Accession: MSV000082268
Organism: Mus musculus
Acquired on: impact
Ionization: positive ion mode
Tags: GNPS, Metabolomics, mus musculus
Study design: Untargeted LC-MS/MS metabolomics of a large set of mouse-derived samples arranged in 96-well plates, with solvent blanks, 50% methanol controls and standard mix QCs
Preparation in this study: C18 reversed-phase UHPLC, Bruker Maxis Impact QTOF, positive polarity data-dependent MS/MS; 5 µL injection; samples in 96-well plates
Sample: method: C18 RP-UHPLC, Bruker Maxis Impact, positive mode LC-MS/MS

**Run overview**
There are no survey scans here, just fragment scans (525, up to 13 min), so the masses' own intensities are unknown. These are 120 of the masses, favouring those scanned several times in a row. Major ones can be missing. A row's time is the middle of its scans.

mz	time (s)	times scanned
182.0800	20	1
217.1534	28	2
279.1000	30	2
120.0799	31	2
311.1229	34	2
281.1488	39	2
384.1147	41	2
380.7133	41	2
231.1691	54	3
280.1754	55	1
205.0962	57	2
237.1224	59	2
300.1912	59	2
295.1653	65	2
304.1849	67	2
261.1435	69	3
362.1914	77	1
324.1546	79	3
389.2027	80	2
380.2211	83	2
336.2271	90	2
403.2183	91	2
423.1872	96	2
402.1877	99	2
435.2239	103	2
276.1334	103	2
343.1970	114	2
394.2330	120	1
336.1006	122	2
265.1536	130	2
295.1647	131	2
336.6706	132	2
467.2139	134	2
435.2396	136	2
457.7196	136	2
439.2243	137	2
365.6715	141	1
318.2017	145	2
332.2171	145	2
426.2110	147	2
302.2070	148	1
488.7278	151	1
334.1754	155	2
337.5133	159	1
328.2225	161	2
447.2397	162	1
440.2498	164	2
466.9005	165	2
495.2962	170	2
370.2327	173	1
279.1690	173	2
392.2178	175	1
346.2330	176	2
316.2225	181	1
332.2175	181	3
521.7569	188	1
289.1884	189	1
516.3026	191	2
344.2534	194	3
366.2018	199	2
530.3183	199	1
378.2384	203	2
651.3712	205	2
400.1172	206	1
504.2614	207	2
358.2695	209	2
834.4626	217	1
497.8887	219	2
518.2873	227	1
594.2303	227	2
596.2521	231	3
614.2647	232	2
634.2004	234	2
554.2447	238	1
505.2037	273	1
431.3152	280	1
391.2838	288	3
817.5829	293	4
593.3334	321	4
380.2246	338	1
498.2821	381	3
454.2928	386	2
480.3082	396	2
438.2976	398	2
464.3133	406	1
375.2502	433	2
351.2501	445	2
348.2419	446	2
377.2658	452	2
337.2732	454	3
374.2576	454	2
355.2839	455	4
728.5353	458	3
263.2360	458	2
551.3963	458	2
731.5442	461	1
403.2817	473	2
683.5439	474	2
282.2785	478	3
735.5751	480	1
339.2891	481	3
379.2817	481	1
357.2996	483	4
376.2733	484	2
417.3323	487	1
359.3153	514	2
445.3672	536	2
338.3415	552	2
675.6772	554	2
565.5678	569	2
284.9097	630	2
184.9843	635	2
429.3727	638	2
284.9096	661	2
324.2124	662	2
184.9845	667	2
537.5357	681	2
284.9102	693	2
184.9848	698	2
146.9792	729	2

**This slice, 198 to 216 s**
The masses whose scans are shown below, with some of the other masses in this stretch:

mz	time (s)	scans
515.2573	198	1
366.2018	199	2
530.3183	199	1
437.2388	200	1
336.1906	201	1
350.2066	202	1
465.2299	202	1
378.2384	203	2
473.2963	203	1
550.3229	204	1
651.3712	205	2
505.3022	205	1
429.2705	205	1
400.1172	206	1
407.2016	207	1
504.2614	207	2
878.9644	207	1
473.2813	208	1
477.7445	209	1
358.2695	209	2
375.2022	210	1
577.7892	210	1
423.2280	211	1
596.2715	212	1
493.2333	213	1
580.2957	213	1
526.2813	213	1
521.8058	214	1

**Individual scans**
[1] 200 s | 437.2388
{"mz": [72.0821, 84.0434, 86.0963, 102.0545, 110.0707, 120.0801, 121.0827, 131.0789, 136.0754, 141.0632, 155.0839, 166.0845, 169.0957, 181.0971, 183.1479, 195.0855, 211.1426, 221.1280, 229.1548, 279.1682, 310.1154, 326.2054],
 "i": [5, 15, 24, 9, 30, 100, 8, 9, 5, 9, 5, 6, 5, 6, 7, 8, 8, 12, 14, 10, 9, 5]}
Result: Likely formula C21H32N4O6 ([M+H]+, ion C21H33N4O6+). A better scan would help confirm this.

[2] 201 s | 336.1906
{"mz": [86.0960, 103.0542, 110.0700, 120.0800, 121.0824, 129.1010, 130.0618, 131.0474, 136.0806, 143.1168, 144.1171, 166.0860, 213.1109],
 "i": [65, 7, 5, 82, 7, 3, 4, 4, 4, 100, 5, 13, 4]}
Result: Likely formula C17H25N3O4 ([M+H]+, ion C17H26N3O4+).
Structure candidates for C17H25N3O4 [M+H]+, most likely first: 0.22 Gly-Ile-Phe, CCC(C)C(NC(=O)CN)C(=O)NC(Cc1ccccc1)C(=O)O; 0.19 Gly-Leu-Phe, CC(C)CC(NC(=O)CN)C(=O)NC(Cc1ccccc1)C(=O)O; 0.59 other

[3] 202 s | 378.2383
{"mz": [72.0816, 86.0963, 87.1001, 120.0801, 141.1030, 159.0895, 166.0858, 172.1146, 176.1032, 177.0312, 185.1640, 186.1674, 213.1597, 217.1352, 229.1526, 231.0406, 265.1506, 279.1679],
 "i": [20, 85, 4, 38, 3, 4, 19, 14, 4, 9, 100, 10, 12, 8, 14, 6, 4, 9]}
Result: Likely formula C20H31N3O4 ([M+H]+, ion C20H32N3O4+). Class: Polypeptides.
Structure candidates for C20H31N3O4 [M+H]+, most likely first: 0.19 Val-Leu-Phe, CC(C)CC(NC(=O)C(N)C(C)C)C(=O)NC(Cc1ccccc1)C(=O)O; 0.08 Val-Ile-Phe, CCC(C)C(NC(=O)C(N)C(C)C)C(=O)NC(Cc1ccccc1)C(=O)O; 0.73 other

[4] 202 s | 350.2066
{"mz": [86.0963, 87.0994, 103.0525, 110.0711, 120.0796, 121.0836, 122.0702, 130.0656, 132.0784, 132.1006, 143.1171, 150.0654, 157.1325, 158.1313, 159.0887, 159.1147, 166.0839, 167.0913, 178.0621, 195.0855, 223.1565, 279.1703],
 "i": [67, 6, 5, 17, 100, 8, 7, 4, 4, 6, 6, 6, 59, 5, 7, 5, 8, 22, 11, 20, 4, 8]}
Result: [M+H]+ of C18H27N3O4; a weak lead is Ala-Leu-Phe, CC(C)CC(NC(=O)C(C)N)C(=O)NC(Cc1ccccc1)C(=O)O or something close to it.
Structure candidates for C18H27N3O4 [M+H]+, most likely first: 0.06 Ala-Leu-Phe, CC(C)CC(NC(=O)C(C)N)C(=O)NC(Cc1ccccc1)C(=O)O; 0.05 Ala-Ile-Phe, CCC(C)C(NC(=O)C(C)N)C(=O)NC(Cc1ccccc1)C(=O)O; 0.05 Ala-Phe-Leu, CC(C)CC(NC(=O)C(Cc1ccccc1)NC(=O)C(C)N)C(=O)O; 0.04 Leu-Ala-Phe, CC(C)CC(N)C(=O)NC(C)C(=O)NC(Cc1ccccc1)C(=O)O; 0.80 other

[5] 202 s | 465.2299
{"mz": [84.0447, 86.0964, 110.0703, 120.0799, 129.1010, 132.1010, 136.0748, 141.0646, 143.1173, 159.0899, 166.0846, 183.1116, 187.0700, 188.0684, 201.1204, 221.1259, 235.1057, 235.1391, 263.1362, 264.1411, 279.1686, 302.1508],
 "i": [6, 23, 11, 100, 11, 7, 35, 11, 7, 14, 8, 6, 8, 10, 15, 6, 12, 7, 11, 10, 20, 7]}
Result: Fragments: 279.1686 C15H23N2O3+, 263.1362 C14H19N2O3+, 235.1057 C12H15N2O3+, 159.0899 C10H11N2+, 136.0748 C8H10NO+, 86.0964 C5H12N+. Likely formula C22H32N4O7 ([M+H]+, ion C22H33N4O7+).

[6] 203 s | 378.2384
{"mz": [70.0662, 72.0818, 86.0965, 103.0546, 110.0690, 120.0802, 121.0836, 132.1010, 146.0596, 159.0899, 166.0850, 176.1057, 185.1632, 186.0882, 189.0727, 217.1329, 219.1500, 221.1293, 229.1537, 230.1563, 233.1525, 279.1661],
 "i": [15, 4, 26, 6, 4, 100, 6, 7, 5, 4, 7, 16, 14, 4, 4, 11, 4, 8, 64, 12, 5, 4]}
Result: [M+H]+ of C20H31N3O4; a weak lead is Ile-Phe-Val, CCC(C)C(N)C(=O)NC(Cc1ccccc1)C(=O)NC(C(=O)O)C(C)C or something close to it.

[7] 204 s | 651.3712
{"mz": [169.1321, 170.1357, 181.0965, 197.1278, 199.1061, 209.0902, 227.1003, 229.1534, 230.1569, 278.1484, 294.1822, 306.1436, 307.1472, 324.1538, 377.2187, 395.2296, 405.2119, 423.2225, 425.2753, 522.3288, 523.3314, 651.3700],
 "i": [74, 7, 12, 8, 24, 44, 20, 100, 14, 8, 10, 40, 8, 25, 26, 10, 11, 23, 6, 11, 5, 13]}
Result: Neutral losses: C5H7NO3 to 522.3288. Ion formula probably C31H51N6O9+.

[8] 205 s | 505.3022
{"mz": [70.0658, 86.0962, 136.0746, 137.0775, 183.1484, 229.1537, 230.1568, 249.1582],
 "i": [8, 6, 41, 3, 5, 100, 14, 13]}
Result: Peaks explained: 249.1582 C14H21N2O2+, 229.1537 C11H21N2O3+, 136.0746 C8H10NO+. [M+H]+ of C26H40N4O6; a weak lead is CCC(C)C(NC(=O)C1CCCN1C(=O)C(NC(=O)C(N)Cc1ccc(O)cc1)C(C)CC)C(=O)O or something close to it.

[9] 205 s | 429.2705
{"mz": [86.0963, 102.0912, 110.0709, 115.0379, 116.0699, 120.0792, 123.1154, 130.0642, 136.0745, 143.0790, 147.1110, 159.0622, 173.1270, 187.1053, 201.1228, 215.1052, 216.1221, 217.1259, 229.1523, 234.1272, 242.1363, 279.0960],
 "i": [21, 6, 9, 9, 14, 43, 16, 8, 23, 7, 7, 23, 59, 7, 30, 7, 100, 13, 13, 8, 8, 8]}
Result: Likely formula C20H36N4O6 ([M+H]+, ion C20H37N4O6+).

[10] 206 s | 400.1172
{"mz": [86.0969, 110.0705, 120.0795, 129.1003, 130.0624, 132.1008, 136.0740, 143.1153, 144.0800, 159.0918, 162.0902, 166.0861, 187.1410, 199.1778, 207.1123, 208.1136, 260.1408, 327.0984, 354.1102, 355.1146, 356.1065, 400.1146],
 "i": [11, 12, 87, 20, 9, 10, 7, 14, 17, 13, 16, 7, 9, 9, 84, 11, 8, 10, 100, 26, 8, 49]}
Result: Neutral losses: CH2O2 to 354.1102. Fragments with one fitting formula: 166.0861 C9H12NO2+, 144.0800 C10H10N+, 86.0969 C5H12N+.

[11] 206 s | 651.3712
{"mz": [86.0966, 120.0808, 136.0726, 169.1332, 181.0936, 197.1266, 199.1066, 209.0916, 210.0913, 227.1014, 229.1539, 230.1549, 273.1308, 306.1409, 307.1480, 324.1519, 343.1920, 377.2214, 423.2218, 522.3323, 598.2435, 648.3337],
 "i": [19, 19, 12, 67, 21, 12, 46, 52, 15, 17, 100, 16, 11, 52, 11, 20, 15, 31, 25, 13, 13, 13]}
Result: Fragment formulas: 229.1539 C11H21N2O3+, 209.0916 C10H13N2O3+, 199.1066 C9H15N2O3+, 169.1332 C9H17N2O+. Ion formula probably C31H51N6O9+.

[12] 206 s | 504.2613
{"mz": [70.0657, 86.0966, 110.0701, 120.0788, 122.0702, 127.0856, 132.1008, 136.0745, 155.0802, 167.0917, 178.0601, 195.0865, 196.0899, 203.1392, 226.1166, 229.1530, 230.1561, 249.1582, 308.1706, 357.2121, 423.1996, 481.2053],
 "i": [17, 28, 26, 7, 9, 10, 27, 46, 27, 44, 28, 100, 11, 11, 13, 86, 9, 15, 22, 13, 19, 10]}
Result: Fragments with one fitting formula: 122.0702 C6H8N3+, 110.0701 C5H8N3+, 86.0966 C5H12N+, 70.0657 C4H8N+.

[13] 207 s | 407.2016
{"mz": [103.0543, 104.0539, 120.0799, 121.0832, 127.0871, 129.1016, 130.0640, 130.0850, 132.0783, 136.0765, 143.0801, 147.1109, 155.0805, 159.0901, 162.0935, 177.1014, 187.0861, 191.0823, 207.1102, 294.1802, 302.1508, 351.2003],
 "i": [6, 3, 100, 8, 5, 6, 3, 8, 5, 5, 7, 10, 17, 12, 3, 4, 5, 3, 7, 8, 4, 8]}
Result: Fragments with one fitting formula: 159.0901 C10H11N2+, 147.1109 C6H15N2O2+, 143.0801 C6H11N2O2+, 103.0543 C8H7+.

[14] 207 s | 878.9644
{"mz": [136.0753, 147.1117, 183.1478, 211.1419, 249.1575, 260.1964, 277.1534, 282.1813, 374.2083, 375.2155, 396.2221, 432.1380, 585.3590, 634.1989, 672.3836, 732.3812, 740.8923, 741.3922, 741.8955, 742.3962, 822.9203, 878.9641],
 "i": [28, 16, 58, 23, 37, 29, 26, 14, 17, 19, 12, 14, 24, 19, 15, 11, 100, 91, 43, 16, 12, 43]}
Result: Fragments with one fitting formula: 147.1117 C6H15N2O2+, 136.0753 C8H10NO+.

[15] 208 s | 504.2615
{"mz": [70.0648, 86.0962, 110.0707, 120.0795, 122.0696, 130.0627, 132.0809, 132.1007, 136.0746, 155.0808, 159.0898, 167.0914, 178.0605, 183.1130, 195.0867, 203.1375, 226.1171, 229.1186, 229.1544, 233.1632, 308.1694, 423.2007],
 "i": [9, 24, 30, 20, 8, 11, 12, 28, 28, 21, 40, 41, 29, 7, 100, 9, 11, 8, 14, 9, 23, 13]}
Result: Fragments with one fitting formula: 132.0809 C9H10N+, 86.0962 C5H12N+, 70.0648 C4H8N+.

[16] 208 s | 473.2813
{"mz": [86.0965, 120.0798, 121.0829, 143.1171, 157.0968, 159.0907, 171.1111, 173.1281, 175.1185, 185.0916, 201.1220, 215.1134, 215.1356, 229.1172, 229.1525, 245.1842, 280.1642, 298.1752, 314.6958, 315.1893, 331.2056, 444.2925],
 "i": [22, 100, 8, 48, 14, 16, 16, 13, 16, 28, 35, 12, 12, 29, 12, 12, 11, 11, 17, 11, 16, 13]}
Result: Fragments with one fitting formula: 159.0907 C10H11N2+, 86.0965 C5H12N+.

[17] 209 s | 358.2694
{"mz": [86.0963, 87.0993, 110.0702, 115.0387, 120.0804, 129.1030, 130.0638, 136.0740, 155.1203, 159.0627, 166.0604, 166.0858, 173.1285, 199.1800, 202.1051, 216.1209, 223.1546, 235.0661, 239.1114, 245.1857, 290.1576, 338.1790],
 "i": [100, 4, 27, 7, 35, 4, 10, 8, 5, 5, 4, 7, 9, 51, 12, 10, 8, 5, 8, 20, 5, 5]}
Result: Likely formula C18H35N3O4 ([M+H]+, ion C18H36N3O4+).
Structure candidates for C18H35N3O4 [M+H]+, most likely first: 0.13 Leu-leu-leu, CC(C)CC(N)C(=O)NC(CC(C)C)C(=O)NC(CC(C)C)C(=O)O; 0.04 Leu-Leu-Ile, CCC(C)C(NC(=O)C(CC(C)C)NC(=O)C(N)CC(C)C)C(=O)O; 0.03 Ile-Ile-Ile, CCC(C)C(N)C(=O)NC(C(=O)NC(C(=O)O)C(C)CC)C(C)CC; 0.80 other

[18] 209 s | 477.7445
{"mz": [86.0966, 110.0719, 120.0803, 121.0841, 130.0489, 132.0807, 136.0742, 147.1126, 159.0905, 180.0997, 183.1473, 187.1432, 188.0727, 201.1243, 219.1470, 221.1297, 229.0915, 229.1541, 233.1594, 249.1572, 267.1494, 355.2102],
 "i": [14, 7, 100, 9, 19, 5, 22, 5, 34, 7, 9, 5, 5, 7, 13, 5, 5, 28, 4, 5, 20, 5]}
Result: Fragments with one fitting formula: 159.0905 C10H11N2+, 132.0807 C9H10N+, 130.0489 C5H8NO3+, 86.0966 C5H12N+.

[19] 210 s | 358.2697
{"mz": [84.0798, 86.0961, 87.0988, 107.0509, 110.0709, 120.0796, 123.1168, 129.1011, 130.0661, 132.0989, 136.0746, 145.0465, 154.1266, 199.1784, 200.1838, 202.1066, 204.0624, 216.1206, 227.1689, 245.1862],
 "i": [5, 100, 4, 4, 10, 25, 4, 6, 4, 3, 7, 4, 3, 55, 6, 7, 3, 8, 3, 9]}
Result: Assigned ions: 199.1784 C11H23N2O+, 86.0961 C5H12N+. Likely formula C18H35N3O4 ([M+H]+, ion C18H36N3O4+).
Structure candidates for C18H35N3O4 [M+H]+, most likely first: 0.13 Leu-leu-leu, CC(C)CC(N)C(=O)NC(CC(C)C)C(=O)NC(CC(C)C)C(=O)O; 0.04 Leu-Leu-Ile, CCC(C)C(NC(=O)C(CC(C)C)NC(=O)C(N)CC(C)C)C(=O)O; 0.03 Ile-Ile-Ile, CCC(C)C(N)C(=O)NC(C(=O)NC(C(=O)O)C(C)CC)C(C)CC; 0.80 other

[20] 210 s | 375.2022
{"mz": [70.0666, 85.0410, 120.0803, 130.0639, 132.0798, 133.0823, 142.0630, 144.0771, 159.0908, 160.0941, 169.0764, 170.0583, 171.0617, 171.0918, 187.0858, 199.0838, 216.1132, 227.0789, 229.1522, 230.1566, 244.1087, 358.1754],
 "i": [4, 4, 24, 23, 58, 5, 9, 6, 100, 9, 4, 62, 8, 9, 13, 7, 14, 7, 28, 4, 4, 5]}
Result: Likely formula C19H26N4O4 ([M+H]+, ion C19H27N4O4+).

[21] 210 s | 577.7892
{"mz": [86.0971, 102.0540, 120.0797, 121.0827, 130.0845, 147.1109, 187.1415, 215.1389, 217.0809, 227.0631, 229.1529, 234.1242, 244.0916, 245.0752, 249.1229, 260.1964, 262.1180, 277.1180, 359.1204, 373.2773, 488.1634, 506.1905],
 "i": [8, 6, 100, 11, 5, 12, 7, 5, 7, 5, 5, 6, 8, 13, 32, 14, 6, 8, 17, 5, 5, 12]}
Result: Fragments with one fitting formula: 147.1109 C6H15N2O2+, 102.0540 C4H8NO2+.

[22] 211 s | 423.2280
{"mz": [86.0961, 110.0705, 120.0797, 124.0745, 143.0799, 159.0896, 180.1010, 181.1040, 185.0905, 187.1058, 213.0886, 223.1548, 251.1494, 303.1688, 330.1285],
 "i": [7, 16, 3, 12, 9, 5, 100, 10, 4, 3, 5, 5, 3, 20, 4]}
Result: Fragments with one fitting formula: 143.0799 C6H11N2O2+, 86.0961 C5H12N+.

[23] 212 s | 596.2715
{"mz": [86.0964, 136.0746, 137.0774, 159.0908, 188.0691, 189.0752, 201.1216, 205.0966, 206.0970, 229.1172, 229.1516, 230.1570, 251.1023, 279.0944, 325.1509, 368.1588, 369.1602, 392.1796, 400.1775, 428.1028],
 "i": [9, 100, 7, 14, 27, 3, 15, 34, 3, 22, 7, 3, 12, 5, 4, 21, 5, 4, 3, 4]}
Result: Fragments: 229.1172 C10H17N2O4+, 205.0966 C11H13N2O2+, 188.0691 C11H10NO2+, 136.0746 C8H10NO+. Likely formula C30H37N5O8 ([M+H]+, ion C30H38N5O8+).
Structure candidates for C30H37N5O8 [M+H]+, most likely first: 0.09 CC(C)CC(N)C(=O)NC(CC(=O)O)C(=O)NC(Cc1ccc(O)cc1)C(=O)NC(Cc1c[nH]c2ccccc12)C(=O)O (in silico); 0.03 CCC(C)C(N)C(=O)NC(CC(=O)O)C(=O)NC(Cc1ccc(O)cc1)C(=O)NC(Cc1c[nH]c2ccccc12)C(=O)O (in silico); 0.88 other

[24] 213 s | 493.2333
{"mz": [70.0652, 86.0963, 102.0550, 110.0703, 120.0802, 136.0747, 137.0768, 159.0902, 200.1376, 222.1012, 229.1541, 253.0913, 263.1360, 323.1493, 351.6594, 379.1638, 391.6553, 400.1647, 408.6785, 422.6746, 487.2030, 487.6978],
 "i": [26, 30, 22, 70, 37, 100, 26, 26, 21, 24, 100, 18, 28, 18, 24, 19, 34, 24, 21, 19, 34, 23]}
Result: Fragments with one fitting formula: 159.0902 C10H11N2+, 110.0703 C5H8N3+, 102.0550 C4H8NO2+, 86.0963 C5H12N+, 70.0652 C4H8N+.

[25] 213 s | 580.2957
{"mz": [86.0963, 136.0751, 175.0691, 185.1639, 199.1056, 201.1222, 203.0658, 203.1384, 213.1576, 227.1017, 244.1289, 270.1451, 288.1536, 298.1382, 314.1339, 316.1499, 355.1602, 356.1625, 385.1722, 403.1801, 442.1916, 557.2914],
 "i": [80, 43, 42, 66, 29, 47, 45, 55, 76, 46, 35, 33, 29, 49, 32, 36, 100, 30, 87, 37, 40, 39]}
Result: Fragments with one fitting formula: 86.0963 C5H12N+.

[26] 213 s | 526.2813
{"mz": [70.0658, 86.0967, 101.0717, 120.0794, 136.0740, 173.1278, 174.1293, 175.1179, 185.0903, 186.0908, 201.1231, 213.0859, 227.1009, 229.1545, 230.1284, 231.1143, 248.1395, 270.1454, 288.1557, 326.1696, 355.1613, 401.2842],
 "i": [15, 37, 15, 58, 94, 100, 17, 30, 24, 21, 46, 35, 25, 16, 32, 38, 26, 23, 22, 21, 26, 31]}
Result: Fragments with one fitting formula: 86.0967 C5H12N+.

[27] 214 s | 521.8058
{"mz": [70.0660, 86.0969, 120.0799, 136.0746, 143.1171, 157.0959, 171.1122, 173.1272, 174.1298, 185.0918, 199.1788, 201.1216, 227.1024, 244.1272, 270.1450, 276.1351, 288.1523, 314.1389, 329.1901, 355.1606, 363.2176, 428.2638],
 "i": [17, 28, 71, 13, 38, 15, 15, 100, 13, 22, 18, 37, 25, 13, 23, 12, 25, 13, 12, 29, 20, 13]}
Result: Fragments with one fitting formula: 86.0969 C5H12N+.

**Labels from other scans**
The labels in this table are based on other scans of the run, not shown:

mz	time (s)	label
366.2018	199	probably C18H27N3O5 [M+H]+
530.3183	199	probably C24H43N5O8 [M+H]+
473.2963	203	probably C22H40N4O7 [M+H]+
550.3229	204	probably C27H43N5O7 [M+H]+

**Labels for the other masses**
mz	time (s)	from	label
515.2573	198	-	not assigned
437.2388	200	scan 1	probably C21H32N4O6 [M+H]+
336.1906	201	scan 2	probably C17H25N3O4 [M+H]+
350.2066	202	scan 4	tentatively Ala-Leu-Phe or an isomer, C18H27N3O4 [M+H]+
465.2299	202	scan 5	probably C22H32N4O7 [M+H]+
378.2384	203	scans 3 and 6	tentatively Ile-Phe-Val or an isomer, C20H31N3O4 [M+H]+
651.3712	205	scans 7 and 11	tentatively C31H51N6O9+
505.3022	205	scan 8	tentatively CCC(C)C(NC(=O)C1CCCN1C(=O)C(NC(=O)C(N)Cc1ccc(O)cc1)C(C)CC)C(=O)O or an isomer, C26H40N4O6 [M+H]+
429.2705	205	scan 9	probably C20H36N4O6 [M+H]+
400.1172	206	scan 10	not assigned
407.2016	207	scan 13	not assigned
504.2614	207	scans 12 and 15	not assigned
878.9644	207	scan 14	not assigned
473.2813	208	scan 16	not assigned
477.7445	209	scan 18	not assigned
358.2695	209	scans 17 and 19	probably C18H35N3O4 [M+H]+
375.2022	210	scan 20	probably C19H26N4O4 [M+H]+
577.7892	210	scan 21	not assigned
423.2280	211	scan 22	not assigned
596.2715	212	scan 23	probably C30H37N5O8 [M+H]+
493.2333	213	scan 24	not assigned
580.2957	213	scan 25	not assigned
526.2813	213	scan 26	not assigned
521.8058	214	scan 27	not assigned